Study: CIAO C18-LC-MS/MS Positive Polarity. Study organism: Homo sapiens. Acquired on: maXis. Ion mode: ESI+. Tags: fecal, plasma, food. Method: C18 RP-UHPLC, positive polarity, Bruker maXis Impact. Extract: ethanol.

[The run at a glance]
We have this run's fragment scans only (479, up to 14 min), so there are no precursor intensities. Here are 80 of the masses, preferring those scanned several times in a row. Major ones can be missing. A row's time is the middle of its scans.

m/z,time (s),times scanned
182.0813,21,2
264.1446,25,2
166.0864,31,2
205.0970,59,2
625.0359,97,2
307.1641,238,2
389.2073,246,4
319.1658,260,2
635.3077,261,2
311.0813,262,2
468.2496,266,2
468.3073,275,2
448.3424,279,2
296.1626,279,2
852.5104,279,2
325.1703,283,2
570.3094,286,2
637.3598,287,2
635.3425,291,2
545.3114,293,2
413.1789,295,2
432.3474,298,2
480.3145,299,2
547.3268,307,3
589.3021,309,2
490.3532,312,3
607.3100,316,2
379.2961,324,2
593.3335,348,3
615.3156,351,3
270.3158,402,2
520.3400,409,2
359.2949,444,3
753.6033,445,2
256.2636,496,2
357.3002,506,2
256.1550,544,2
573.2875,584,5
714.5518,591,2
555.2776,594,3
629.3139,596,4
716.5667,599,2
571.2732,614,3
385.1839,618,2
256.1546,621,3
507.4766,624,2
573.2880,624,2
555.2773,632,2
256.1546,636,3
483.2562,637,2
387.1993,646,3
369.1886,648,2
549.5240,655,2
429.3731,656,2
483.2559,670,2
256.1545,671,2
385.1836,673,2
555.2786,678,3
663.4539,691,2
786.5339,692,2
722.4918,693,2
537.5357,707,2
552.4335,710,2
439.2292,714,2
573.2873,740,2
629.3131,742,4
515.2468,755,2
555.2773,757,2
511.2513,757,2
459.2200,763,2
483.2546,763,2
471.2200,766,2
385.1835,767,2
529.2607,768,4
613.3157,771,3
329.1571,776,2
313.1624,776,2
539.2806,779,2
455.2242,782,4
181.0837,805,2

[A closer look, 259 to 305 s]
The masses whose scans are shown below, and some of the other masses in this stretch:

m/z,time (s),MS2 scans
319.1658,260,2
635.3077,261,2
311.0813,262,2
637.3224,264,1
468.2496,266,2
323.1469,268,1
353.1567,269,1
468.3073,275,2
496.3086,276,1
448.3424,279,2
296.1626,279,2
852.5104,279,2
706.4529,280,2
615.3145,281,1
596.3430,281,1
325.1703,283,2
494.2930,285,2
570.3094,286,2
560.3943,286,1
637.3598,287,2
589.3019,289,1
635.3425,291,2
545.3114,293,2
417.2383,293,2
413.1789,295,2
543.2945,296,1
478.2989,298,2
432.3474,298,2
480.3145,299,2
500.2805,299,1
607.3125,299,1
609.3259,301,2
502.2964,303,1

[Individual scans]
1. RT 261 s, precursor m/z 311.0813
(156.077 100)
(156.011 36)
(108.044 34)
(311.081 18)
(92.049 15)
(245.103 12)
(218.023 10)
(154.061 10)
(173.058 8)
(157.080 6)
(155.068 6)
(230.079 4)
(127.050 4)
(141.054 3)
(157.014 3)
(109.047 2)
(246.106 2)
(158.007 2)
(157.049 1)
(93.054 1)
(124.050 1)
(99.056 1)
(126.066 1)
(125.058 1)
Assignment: [M+H]+ of C12H14N4O4S, probably Sulfadimethoxine, COc1cc(NS(=O)(=O)c2ccc(N)cc2)nc(OC)n1. Class: Benzene and substituted derivatives.
Peak assignments:
311.081: precursor
245.103: C12H13N4O2+ (H2O2S lost)
218.023: C6H8N3O4S+ from *S(=O)(=O)Nc1cc(OC)nc(OC)n1
156.077: C6H10N3O2+ from *Nc1cc(OC)nc(OC)n1
156.011: C6H6NO2S+ from *S(=O)(=O)c1ccc(N)cc1
154.061: C6H8N3O2+ from *Nc1cc(OC)nc(OC)n1
108.044: C6H6NO+
92.049: C6H6N+ from *c1ccc(N)cc1
Possible structures for C12H14N4O4S [M+H]+ (probability):
Sulfadimethoxine, COc1cc(NS(=O)(=O)c2ccc(N)cc2)nc(OC)n1: 0.79
sulphamoprine, COc1cc(OC)nc(NS(=O)(=O)c2ccc(N)cc2)n1: 0.09
Sulfadoxine, COc1ncnc(NS(=O)(=O)c2ccc(N)cc2)c1OC: 0.05
none of these: 0.07

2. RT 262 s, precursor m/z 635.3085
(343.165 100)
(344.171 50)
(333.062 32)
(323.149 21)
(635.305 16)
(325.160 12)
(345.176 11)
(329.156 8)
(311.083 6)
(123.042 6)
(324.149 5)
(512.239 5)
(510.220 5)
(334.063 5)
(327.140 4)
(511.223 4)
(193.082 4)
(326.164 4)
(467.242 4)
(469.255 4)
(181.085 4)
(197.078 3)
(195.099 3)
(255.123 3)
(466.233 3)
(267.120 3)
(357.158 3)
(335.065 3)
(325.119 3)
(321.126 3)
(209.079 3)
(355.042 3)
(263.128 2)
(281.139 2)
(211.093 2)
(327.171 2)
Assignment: Ion formula probably C34H43N4O8+. A better scan would help confirm this.
Peak assignments:
635.305: precursor
512.239: C27H34N3O7+
511.223: C31H31N2O5+
343.165: C19H23N2O4+
333.062: C17H9N4O4+
325.160: C12H25N2O8+
324.149: C22H18N3+
323.149: C17H23O6+
193.082: C6H13N2O5+

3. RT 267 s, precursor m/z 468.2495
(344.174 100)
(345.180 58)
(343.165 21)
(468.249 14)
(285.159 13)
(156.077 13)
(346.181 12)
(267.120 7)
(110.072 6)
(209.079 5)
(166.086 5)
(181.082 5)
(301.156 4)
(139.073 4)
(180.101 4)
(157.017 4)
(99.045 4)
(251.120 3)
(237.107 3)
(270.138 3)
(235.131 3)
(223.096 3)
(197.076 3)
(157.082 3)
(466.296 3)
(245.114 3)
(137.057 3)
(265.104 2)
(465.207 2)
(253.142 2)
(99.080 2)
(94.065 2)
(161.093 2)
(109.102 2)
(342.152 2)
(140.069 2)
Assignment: Ion formula probably C26H34N3O5+. May be an in-source fragment.
Peak assignments:
468.249: precursor
345.180: C19H25N2O4+
344.174: C19H24N2O4+•
343.165: C19H23N2O4+
285.159: C17H21N2O2+
180.101: C10H14NO2+
166.086: C9H12NO2+
156.077: C6H10N3O2+

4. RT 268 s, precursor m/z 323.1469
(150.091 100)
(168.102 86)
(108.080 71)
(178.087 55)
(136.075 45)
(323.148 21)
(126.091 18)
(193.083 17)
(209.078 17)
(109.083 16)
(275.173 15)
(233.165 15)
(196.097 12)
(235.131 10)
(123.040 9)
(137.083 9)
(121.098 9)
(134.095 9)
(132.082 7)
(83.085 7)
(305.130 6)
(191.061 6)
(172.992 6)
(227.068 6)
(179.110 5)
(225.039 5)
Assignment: Ion formula probably C15H24NaO6+. This spectrum alone may not be enough to confirm it. Some main peaks are unassigned, so the spectrum may be mixed.

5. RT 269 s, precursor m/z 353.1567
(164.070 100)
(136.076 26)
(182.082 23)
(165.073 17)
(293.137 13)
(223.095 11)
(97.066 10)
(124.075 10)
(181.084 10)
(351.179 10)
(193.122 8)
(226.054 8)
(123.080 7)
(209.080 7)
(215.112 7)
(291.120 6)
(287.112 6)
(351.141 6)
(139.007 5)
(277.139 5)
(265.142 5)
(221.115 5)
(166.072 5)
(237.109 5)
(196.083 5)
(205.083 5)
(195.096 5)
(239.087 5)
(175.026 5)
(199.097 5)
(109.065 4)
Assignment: Fragments with one fitting formula: 136.076 C8H10NO+, 124.075 C7H10NO+.

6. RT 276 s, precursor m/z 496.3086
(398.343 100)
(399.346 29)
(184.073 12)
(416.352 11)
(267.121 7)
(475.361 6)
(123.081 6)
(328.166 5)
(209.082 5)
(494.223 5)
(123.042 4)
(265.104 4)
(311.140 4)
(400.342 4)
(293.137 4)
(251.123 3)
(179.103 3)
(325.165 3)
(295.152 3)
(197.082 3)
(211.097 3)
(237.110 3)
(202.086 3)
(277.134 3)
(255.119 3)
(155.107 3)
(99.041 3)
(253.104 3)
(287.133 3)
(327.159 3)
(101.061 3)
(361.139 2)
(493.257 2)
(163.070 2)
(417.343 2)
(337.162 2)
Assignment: Ion formula probably C27H46NO5S+.

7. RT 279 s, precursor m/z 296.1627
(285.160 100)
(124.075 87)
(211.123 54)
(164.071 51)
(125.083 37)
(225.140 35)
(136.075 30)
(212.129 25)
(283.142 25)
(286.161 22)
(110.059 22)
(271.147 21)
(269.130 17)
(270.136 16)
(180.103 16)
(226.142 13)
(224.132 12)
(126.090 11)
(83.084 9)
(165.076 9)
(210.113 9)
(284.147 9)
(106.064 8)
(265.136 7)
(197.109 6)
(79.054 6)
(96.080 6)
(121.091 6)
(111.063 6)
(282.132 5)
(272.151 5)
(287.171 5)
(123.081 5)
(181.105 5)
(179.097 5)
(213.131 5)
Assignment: Fragments with one fitting formula: 136.075 C8H10NO+, 124.075 C7H10NO+, 96.080 C6H10N+, 79.054 C6H7+.

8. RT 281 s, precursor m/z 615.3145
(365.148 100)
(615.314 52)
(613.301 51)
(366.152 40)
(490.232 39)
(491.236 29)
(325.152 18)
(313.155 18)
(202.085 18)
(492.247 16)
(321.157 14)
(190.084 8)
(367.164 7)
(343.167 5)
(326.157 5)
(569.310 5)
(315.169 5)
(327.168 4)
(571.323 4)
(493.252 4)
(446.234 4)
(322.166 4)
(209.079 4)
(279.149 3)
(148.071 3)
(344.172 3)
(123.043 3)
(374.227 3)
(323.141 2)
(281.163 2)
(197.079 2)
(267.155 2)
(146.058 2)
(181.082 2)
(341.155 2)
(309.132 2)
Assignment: Tentatively Urobilinogen, CCC1=C(C)C(Cc2[nH]c(Cc3[nH]c(CC4NC(=O)C(C)=C4CC)c(C)c3CCC(=O)O)c(CCC(=O)O)c2C)NC1=O (C33H44N4O6, [M+Na]+). Class: Tetrapyrroles and derivatives.
Peak assignments:
615.314: precursor
569.310: C32H42N4NaO4+ (CH2O2 lost)
367.164: C21H23N2O4+
343.167: C22H24NaO2+
327.168: C17H24N2NaO3+
325.152: C17H22N2NaO3+
321.157: C18H22N2NaO2+
315.169: C18H23N2O3+
313.155: C18H21N2O3+
202.085: C10H10N4O+•
190.084: C9H13NNaO2+
Possible structures for C33H44N4O6 [M+Na]+ (probability):
Urobilinogen, CCC1=C(C)C(Cc2[nH]c(Cc3[nH]c(CC4NC(=O)C(C)=C4CC)c(C)c3CCC(=O)O)c(CCC(=O)O)c2C)NC1=O: 0.62
CCC1=C(C)C(Cc2[nH]c(Cc3[nH]c(CC4NC(=O)C(CC)=C4C)c(C)c3CCC(=O)O)c(CCC(=O)O)c2C)NC1=O: 0.05
none of these: 0.33

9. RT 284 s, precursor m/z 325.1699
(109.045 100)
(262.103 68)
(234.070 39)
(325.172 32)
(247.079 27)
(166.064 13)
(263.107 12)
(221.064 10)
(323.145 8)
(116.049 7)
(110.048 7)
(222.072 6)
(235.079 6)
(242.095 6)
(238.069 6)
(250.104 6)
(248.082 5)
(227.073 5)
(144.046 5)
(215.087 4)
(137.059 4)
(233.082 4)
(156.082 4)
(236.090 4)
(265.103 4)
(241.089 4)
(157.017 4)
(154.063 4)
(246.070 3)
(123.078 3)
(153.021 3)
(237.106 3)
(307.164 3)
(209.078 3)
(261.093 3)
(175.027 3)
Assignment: [M+H]+ of C20H21FN2O, probably Citalopram, CN(C)CCCC1(c2ccc(F)cc2)OCc2cc(C#N)ccc21. Class: Benzene and substituted derivatives.
Peak assignments:
325.172: precursor
265.103: C18H14FO+ (C2H8N2 lost)
262.103: C18H13FN+
247.079: C17H10FN+•
222.072: C15H9FN+
215.087: C14H12FO+
166.064: C12H8N+
156.082: C8H11FNO+
116.049: C8H6N+
109.045: C7H6F+ fluorobenzyl
Possible structures for C20H21FN2O [M+H]+ (probability):
Citalopram, CN(C)CCCC1(c2ccc(F)cc2)OCc2cc(C#N)ccc21: 0.87
none of these: 0.13

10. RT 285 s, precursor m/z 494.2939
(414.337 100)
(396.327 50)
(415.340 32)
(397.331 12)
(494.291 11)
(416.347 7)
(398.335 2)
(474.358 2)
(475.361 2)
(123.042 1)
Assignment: Ion C27H44NO5S+, likely [M+H]+ of C27H43NO5S; structure open.
Peak assignments:
494.291: precursor
414.337: C27H44NO2+ (SO3 lost)
396.327: C27H42NO+ (H2O4S lost)

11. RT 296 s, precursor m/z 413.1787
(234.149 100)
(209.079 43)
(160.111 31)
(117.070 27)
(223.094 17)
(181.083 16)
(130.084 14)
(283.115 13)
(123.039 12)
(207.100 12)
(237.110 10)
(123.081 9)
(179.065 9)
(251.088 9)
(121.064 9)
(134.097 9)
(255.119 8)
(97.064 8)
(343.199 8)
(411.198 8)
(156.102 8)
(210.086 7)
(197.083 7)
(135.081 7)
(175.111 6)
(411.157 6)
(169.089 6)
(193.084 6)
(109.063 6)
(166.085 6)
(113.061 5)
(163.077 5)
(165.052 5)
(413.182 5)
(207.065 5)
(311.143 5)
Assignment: Fragments with one fitting formula: 156.102 C8H14NO2+, 117.070 C9H9+.

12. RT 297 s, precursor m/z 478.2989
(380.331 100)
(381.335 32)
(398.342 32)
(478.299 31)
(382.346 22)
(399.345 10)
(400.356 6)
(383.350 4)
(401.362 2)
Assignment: Ion formula probably C27H44NO4S+. Class: Steroids and steroid derivatives.
Peak assignments:
478.299: precursor
398.342: C27H44NO+ (SO3 lost)
382.346: C27H44N+ (O4S lost)
380.331: C27H42N+ (H2O4S lost)

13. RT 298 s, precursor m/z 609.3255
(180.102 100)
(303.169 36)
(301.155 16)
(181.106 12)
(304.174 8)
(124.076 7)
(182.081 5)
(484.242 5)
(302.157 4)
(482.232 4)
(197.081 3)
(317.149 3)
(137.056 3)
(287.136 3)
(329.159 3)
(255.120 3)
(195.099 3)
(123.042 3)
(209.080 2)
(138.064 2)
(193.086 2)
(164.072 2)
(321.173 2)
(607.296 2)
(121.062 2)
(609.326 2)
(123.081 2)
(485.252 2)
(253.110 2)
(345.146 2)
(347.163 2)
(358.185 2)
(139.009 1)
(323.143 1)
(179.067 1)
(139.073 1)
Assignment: Ion C33H45N4O7+, likely [M+H]+ of C33H44N4O7; structure open. Class: Tetrapyrroles and derivatives.
Peak assignments:
609.326: precursor
303.169: C17H23N2O3+
301.155: C17H21N2O3+
182.081: C9H12NO3+
180.102: C10H14NO2+
124.076: C7H10NO+

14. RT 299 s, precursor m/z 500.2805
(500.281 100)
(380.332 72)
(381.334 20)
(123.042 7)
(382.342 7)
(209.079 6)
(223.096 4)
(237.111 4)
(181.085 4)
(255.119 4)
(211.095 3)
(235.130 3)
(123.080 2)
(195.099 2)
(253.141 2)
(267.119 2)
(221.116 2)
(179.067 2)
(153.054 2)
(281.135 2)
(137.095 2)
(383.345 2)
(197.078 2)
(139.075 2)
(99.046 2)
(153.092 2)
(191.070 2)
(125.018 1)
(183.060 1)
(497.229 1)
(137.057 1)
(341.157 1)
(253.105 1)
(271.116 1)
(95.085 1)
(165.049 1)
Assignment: Ion formula probably C27H43NNaO4S+.

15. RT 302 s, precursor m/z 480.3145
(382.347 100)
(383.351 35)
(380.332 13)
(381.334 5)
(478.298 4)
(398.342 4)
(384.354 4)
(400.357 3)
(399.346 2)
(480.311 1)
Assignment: Ion C27H46NO4S+, likely [M+H]+ of C27H45NO4S; structure open. Class: Steroids and steroid derivatives. A better scan would help confirm this.
Peak assignments:
480.311: precursor
398.342: C27H44NO+ (H2O3S lost)
382.347: C27H44N+ (H2O4S lost)

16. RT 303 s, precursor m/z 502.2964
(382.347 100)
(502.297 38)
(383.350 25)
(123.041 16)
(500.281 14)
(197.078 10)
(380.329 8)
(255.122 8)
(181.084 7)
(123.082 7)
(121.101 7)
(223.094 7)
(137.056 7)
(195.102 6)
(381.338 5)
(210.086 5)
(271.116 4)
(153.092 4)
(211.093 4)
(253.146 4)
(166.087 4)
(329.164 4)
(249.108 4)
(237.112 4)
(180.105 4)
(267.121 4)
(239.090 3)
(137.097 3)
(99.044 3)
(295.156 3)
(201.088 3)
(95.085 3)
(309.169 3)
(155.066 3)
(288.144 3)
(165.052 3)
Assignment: Comes out with scan 15, and the two masses fit one molecule, C27H45NO4S, as [M+H]+ there and [M+Na]+ here. The ion is then C27H45NNaO4S+.

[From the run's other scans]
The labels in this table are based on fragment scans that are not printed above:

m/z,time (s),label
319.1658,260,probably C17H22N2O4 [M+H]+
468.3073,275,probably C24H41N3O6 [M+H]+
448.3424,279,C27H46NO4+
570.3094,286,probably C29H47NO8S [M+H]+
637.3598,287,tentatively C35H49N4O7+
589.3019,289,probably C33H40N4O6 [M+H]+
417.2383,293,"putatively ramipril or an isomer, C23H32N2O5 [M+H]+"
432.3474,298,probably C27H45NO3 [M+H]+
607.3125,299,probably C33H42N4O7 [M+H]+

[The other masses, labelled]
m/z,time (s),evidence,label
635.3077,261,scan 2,tentatively C34H43N4O8+
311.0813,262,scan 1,"likely Sulfadimethoxine, C12H14N4O4S [M+H]+, often an added standard"
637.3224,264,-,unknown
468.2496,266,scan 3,tentatively C26H34N3O5+
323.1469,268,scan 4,tentatively C15H24NaO6+ (the spectrum may be mixed)
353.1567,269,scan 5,unknown
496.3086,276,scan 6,tentatively C27H46NO5S+
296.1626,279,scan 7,unknown
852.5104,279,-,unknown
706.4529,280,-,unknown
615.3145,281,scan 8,"tentatively Urobilinogen, C33H44N4O6 [M+Na]+"
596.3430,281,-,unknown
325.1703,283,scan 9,"likely Citalopram, C20H21FN2O [M+H]+"
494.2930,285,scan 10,probably C27H43NO5S [M+H]+
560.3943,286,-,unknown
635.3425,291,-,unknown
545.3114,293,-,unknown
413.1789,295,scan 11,unknown
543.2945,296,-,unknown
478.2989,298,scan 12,tentatively C27H44NO4S+
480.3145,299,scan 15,probably C27H45NO4S [M+H]+
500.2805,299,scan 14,tentatively C27H43NNaO4S+
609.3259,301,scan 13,probably C33H44N4O7 [M+H]+
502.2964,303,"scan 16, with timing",probably [M+Na]+ of the molecule that gives 480.3145 (C27H45NO4S)

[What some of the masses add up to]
- At 299 s, 2 masses probably come from one molecule, C27H45NO4S: 480.3145 [M+H]+ and 502.2964 [M+Na]+.